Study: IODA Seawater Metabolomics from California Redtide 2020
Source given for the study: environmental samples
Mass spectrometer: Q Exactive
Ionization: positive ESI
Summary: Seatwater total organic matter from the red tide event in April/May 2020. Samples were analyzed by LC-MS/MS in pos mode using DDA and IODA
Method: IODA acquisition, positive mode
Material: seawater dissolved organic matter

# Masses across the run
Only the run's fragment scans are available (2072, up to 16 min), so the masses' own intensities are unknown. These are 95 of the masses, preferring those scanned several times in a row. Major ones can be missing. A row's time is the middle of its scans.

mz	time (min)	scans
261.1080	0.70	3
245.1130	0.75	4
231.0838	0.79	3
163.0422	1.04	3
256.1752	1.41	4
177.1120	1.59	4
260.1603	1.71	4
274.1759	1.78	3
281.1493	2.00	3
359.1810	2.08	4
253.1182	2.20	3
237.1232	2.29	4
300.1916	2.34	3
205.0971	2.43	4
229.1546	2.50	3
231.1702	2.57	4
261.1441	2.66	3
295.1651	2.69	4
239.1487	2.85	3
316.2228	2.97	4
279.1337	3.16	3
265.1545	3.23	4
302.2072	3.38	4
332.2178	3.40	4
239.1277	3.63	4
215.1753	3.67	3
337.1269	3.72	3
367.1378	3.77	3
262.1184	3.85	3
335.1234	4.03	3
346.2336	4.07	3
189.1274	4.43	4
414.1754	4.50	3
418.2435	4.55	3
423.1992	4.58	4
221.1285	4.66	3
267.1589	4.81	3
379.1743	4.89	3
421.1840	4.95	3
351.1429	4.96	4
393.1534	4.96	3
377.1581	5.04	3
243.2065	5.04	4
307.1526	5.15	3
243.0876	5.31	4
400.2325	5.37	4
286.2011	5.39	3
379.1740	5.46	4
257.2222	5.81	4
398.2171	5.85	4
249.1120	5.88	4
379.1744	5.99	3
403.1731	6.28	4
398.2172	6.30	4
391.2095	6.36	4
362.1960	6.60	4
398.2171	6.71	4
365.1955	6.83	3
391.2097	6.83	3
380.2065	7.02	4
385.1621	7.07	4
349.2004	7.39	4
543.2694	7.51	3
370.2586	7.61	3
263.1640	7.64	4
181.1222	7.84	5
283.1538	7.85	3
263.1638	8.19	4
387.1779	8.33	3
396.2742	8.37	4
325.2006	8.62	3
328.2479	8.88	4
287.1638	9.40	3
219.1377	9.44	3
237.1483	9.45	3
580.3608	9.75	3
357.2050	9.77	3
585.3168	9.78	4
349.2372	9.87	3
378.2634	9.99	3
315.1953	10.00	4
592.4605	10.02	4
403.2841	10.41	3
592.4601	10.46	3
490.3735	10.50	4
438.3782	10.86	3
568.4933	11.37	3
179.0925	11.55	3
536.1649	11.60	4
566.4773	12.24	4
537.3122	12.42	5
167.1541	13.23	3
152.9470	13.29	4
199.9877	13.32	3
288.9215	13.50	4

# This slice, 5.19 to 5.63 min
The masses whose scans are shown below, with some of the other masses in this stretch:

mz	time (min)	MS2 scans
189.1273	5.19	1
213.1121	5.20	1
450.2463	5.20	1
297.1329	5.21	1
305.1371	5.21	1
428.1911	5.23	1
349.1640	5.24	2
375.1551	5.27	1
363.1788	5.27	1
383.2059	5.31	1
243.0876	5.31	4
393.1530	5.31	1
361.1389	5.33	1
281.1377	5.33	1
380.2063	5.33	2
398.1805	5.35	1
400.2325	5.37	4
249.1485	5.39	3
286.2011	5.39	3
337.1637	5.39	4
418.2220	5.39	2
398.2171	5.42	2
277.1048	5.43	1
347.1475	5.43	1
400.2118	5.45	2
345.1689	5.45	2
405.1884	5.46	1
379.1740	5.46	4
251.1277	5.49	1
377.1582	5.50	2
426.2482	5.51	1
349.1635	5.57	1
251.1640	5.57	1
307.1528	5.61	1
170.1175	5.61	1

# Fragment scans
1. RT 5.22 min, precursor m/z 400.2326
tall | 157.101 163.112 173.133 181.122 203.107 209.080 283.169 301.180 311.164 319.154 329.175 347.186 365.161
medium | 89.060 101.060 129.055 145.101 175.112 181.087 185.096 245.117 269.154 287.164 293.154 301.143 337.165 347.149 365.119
Likely formula C20H30O7 ([M+NH4]+, ion C20H34NO7+). A better scan would help confirm this.
Peaks:
347.186 C20H27O5+ loss of 2 H2O + NH3
337.165 C18H25O6+
329.175 C20H25O4+
319.154 C18H23O5+
311.164 C20H23O3+
301.180 C19H25O3+
301.143 C18H21O4+
287.164 C18H23O3+
283.169 C19H23O2+
269.154 C18H21O2+
209.080 C11H13O4+
203.107 C13H15O2+
185.096 C13H13O+
181.122 C11H17O2+
181.087 C10H13O3+
175.112 C12H15O+
173.133 C13H17+
163.112 C11H15O+
157.101 C12H13+
129.055 C6H9O3+
101.060 C5H9O2+
89.060 C4H9O2+

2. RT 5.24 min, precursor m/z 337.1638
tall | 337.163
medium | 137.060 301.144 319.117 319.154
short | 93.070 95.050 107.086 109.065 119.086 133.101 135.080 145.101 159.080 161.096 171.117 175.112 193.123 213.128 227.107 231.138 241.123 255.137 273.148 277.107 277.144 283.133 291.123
Neutral losses: H2O to 319.154, 2 H2O to 301.144, CH2O2 + H2O to 273.148, C6H10O5 to 175.112. By mass alone: 171.117 C13H15+, 119.086 C9H11+, 109.065 C7H9O+, 107.086 C8H11+, 95.050 C6H7O+, 93.070 C7H9+. No confident formula. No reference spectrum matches.

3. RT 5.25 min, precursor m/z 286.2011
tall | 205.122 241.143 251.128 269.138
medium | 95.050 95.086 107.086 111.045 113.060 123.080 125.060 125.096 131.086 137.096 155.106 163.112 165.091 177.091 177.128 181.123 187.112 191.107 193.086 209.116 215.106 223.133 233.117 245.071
Tentative composition C15H28NO4+.
Peaks:
241.143 C13H21O4+ loss of C2H7N
223.133 C13H19O3+
205.122 C13H17O2+
191.107 C12H15O2+
187.112 C13H15O+
181.123 C11H17O2+
177.128 C12H17O+
155.106 C9H15O2+
137.096 C9H13O+
125.096 C8H13O+
125.060 C7H9O2+
113.060 C6H9O2+
111.045 C6H7O2+
107.086 C8H11+
95.086 C7H11+
95.050 C6H7O+

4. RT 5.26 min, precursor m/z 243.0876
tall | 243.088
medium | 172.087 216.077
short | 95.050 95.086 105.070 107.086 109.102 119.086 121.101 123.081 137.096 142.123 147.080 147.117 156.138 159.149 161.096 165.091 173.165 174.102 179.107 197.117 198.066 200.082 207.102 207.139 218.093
Likely lumichrome, Cc1cc2nc3[nH]c(=O)[nH]c(=O)c3nc2cc1C (C12H10N4O2, [M+H]+). Class: Pteridines and derivatives.
Peaks:
243.088 precursor
216.077 C11H10N3O2+ loss of HCN
200.082 C11H10N3O+ loss of HNCO
198.066 C11H8N3O+ loss of CH3NO
172.087 C10H10N3+ loss of C2HNO2
147.080 C10H11O+ loss of C2N4O
119.086 C9H11+
105.070 C8H9+
95.050 C6H7O+
Possible structures for C12H10N4O2 [M+H]+ (probability):
lumichrome, Cc1cc2nc3[nH]c(=O)[nH]c(=O)c3nc2cc1C: 75%
8,9-dimethyl-1H-pyrimido[5,4-c]cinnoline-2,4-dione, Cc1cc2nnc3c(=O)[nH]c(=O)[nH]c3c2cc1C: 5%
not listed: 20%

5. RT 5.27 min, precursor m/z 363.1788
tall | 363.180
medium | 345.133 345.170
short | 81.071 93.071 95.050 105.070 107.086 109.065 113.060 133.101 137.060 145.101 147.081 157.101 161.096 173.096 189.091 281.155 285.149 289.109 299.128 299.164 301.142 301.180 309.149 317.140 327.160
Tentative composition C20H27O6+.
Peaks:
363.180 precursor
345.170 C20H25O5+ loss of H2O
327.160 C20H23O4+ loss of 2 H2O
317.140 C18H21O5+ loss of C2H6O
309.149 C20H21O3+ loss of 3 H2O
301.180 C19H25O3+ loss of CH2O3
299.164 C19H23O3+ loss of CH2O2 + H2O
299.128 C18H19O4+
285.149 C18H21O3+ loss of C2H6O3
281.155 C19H21O2+
189.091 C12H13O2+
173.096 C12H13O+
161.096 C11H13O+
157.101 C12H13+
147.081 C10H11O+
137.060 C8H9O2+
113.060 C6H9O2+
109.065 C7H9O+
107.086 C8H11+
105.070 C8H9+
95.050 C6H7O+
93.071 C7H9+
81.071 C6H9+

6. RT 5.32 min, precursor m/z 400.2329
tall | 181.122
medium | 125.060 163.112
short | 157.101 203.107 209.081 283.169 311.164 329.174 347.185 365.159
Tentative composition C20H34NO7+. A better scan would help confirm this.
Peaks:
347.185 C20H27O5+ loss of 2 H2O + NH3
329.174 C20H25O4+
311.164 C20H23O3+
209.081 C11H13O4+
203.107 C13H15O2+
181.122 C11H17O2+
163.112 C11H15O+
157.101 C12H13+
125.060 C7H9O2+

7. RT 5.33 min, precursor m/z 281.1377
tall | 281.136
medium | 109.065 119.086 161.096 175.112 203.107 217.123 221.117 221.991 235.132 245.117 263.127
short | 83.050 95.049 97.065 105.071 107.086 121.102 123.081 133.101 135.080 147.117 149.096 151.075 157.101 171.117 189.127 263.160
Neutral losses: H2O to 263.127, 2 H2O to 245.117, CH2O2 to 235.132, CH2O2 + H2O to 217.123. By mass alone: 171.117 C13H15+, 157.101 C12H13+, 149.096 C10H13O+, 147.117 C11H15+, 119.086 C9H11+, 109.065 C7H9O+, 107.086 C8H11+, 105.071 C8H9+, 97.065 C6H9O+, 95.049 C6H7O+, 83.050 C5H7O+. No confident formula. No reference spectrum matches.

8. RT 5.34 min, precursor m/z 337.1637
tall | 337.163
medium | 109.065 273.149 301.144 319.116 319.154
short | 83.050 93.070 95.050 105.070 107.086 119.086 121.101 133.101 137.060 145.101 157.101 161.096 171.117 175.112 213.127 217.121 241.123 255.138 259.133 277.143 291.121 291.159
Neutral losses: H2O to 319.154, 2 H2O to 301.144, C2H4O2 to 277.143, CH2O2 + H2O to 273.149. By mass alone: 171.117 C13H15+, 157.101 C12H13+, 119.086 C9H11+, 109.065 C7H9O+, 107.086 C8H11+, 105.070 C8H9+, 95.050 C6H7O+, 93.070 C7H9+, 83.050 C5H7O+. No confident formula. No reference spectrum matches.

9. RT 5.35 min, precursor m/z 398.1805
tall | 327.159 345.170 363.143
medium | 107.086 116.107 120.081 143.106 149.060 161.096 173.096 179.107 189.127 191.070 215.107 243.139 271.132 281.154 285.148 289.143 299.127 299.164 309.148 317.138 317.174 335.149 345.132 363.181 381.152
Likely formula C19H24O8 ([M+NH4]+, ion C19H28NO8+). A better scan would help confirm this.
Peaks:
363.143 C19H23O7+ loss of H2O + NH3
335.149 C18H23O6+ loss of CH5NO2
317.138 C18H21O5+
299.127 C18H19O4+
289.143 C17H21O4+
243.139 C16H19O2+
215.107 C14H15O2+
191.070 C11H11O3+
189.127 C13H17O+
179.107 C11H15O2+
173.096 C12H13O+
161.096 C11H13O+
149.060 C9H9O2+
143.106 C8H15O2+
107.086 C8H11+

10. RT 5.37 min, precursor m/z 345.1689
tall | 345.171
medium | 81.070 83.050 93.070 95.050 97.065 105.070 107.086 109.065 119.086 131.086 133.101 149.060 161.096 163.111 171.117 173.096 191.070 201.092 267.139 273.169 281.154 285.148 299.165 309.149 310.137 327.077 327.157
The ion is C20H25O5+.
Peaks:
345.171 precursor
309.149 C20H21O3+ loss of 2 H2O
299.165 C19H23O3+ loss of CH2O2
281.154 C19H21O2+ loss of CH2O2 + H2O
267.139 C18H19O2+ loss of C2H6O3
201.092 C13H13O2+
191.070 C11H11O3+
173.096 C12H13O+
171.117 C13H15+
163.111 C11H15O+
161.096 C11H13O+
149.060 C9H9O2+
119.086 C9H11+
109.065 C7H9O+
107.086 C8H11+
105.070 C8H9+
97.065 C6H9O+
95.050 C6H7O+
93.070 C7H9+
83.050 C5H7O+
81.070 C6H9+

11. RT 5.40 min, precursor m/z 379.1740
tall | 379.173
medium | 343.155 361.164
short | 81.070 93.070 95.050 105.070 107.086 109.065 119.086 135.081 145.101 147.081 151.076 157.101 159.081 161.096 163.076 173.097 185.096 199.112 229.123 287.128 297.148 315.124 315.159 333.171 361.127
Neutral losses: H2O to 361.164, 2 H2O to 343.155, CH2O2 + H2O to 315.159, C6H12O6 to 199.112. By mass alone: 157.101 C12H13+, 151.076 C9H11O2+, 119.086 C9H11+, 109.065 C7H9O+, 107.086 C8H11+, 105.070 C8H9+, 95.050 C6H7O+, 93.070 C7H9+, 81.070 C6H9+. No confident formula. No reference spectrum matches.

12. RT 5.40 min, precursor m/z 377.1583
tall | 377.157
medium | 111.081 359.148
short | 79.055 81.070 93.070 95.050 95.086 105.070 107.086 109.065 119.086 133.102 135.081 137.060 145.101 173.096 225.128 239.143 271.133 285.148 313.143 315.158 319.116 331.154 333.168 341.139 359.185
Neutral losses: H2O to 359.148, 2 H2O to 341.139, CH2O2 to 331.154, CH2O2 + H2O to 313.143. By mass alone: 119.086 C9H11+, 111.081 C7H11O+, 109.065 C7H9O+, 107.086 C8H11+, 105.070 C8H9+, 95.086 C7H11+, 95.050 C6H7O+, 93.070 C7H9+, 81.070 C6H9+, 79.055 C6H7+. Formula candidates: C19H22N4NaO3+ 0.10. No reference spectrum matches.

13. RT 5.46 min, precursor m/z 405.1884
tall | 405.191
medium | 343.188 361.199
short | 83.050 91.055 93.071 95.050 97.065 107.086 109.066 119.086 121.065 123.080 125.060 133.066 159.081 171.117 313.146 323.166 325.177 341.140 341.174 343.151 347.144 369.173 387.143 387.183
Neutral losses: CO2 to 361.199. By mass alone: 107.086 C8H11+, 97.065 C6H9O+. No confident formula. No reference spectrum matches.

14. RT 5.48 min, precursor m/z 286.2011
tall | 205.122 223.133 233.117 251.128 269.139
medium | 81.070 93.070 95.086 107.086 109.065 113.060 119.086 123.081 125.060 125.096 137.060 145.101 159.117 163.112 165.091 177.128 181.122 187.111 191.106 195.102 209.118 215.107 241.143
Tentative composition C15H28NO4+.
Peaks:
241.143 C13H21O4+ loss of C2H7N
223.133 C13H19O3+
209.118 C12H17O3+
205.122 C13H17O2+
187.111 C13H15O+
181.122 C11H17O2+
177.128 C12H17O+
159.117 C12H15+
137.060 C8H9O2+
125.096 C8H13O+
125.060 C7H9O2+
119.086 C9H11+
113.060 C6H9O2+
109.065 C7H9O+
107.086 C8H11+
95.086 C7H11+
93.070 C7H9+
81.070 C6H9+

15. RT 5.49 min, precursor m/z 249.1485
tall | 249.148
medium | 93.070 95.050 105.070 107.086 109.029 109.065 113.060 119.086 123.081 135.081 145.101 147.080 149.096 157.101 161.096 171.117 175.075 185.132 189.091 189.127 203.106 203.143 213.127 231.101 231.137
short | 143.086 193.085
Likely formula C15H20O3 ([M+H]+, ion C15H21O3+).
Peaks:
249.148 precursor
213.127 C15H17O+ loss of 2 H2O
203.143 C14H19O+ loss of CH2O2
203.106 C13H15O2+ loss of C2H6O
189.127 C13H17O+ loss of C2H4O2
189.091 C12H13O2+ loss of C3H8O
185.132 C14H17+ loss of CH2O2 + H2O
175.075 C11H11O2+ loss of C4H10O
171.117 C13H15+ loss of C2H6O3
161.096 C11H13O+ loss of C4H8O2
157.101 C12H13+ loss of C3H8O3
149.096 C10H13O+
147.080 C10H11O+
143.086 C11H11+
119.086 C9H11+
113.060 C6H9O2+
109.065 C7H9O+
109.029 C6H5O2+
107.086 C8H11+
105.070 C8H9+
95.050 C6H7O+
93.070 C7H9+

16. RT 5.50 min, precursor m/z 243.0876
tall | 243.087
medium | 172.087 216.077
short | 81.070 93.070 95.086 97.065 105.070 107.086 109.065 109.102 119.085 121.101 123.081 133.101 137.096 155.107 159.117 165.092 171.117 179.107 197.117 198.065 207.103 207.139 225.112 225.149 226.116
Tentatively lumichrome, Cc1cc2nc3[nH]c(=O)[nH]c(=O)c3nc2cc1C (C12H10N4O2, [M+H]+).

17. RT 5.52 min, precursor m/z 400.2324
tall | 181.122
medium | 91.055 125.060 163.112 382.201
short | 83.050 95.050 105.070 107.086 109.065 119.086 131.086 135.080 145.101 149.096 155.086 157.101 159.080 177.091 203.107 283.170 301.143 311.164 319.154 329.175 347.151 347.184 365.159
Likely formula C20H30O7 ([M+NH4]+, ion C20H34NO7+).
Peaks:
329.175 C20H25O4+
319.154 C18H23O5+
311.164 C20H23O3+
301.143 C18H21O4+
283.170 C19H23O2+
203.107 C13H15O2+
181.122 C11H17O2+
177.091 C11H13O2+
163.112 C11H15O+
159.080 C11H11O+
157.101 C12H13+
155.086 C12H11+
149.096 C10H13O+
125.060 C7H9O2+
119.086 C9H11+
109.065 C7H9O+
107.086 C8H11+
105.070 C8H9+
95.050 C6H7O+
91.055 C7H7+
83.050 C5H7O+

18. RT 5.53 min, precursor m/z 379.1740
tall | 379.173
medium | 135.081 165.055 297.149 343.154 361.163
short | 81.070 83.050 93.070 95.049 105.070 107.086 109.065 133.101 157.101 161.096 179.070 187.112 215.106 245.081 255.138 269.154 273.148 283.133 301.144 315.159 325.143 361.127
Neutral losses: H2O to 361.163, 2 H2O to 343.154, 3 H2O to 325.143, CH2O2 + H2O to 315.159. By mass alone: 157.101 C12H13+, 109.065 C7H9O+, 107.086 C8H11+, 105.070 C8H9+, 95.049 C6H7O+, 93.070 C7H9+, 83.050 C5H7O+, 81.070 C6H9+. No confident formula. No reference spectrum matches.

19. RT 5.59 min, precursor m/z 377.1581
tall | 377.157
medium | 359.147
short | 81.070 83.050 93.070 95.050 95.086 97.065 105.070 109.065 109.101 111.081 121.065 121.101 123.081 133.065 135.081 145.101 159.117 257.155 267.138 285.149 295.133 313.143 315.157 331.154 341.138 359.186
Neutral losses: 2 H2O to 341.138, CH2O2 to 331.154, CH2O2 + H2O to 313.143. By mass alone: 159.117 C12H15+, 121.065 C8H9O+, 111.081 C7H11O+, 109.101 C8H13+, 109.065 C7H9O+, 105.070 C8H9+, 97.065 C6H9O+, 95.086 C7H11+, 93.070 C7H9+, 83.050 C5H7O+, 81.070 C6H9+. No confident formula. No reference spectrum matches.

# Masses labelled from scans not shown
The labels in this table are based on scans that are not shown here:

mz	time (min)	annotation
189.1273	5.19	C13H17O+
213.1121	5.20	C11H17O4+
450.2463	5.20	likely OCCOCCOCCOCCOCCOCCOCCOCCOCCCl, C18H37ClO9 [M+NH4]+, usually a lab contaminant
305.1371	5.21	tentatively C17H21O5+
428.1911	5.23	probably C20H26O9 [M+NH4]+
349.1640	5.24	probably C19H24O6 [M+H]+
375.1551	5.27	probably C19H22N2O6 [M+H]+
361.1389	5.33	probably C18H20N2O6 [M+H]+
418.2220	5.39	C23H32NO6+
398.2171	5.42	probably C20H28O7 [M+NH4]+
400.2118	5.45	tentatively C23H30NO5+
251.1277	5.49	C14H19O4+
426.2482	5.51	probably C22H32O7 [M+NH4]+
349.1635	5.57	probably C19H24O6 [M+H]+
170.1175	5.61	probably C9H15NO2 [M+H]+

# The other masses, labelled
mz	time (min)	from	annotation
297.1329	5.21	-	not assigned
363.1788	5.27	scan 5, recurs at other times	tentatively C20H27O6+ (perhaps background, or a peak's tail)
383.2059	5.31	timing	probably [M+H]+ of the molecule that gives 400.2325 (C20H30O7)
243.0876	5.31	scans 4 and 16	likely lumichrome, C12H10N4O2 [M+H]+
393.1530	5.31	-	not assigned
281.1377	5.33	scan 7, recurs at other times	not assigned (perhaps background, or a peak's tail)
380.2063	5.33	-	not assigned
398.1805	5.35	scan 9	probably C19H24O8 [M+NH4]+
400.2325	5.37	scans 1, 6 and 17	probably C20H30O7 [M+NH4]+
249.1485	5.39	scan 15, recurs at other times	probably C15H20O3 [M+H]+ (perhaps background, or a peak's tail)
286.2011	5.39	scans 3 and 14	tentatively C15H28NO4+
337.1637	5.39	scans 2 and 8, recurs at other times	not assigned (perhaps background, or a peak's tail)
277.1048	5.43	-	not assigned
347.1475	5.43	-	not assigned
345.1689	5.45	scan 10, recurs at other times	C20H25O5+ (perhaps background, or a peak's tail)
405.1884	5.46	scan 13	not assigned
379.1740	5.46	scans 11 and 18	not assigned
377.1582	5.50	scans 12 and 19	not assigned
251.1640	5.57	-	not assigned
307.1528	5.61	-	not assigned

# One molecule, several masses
- At 5.37 min, 2 masses probably come from one molecule, C20H30O7: 400.2325 [M+NH4]+ and 383.2059 [M+H]+.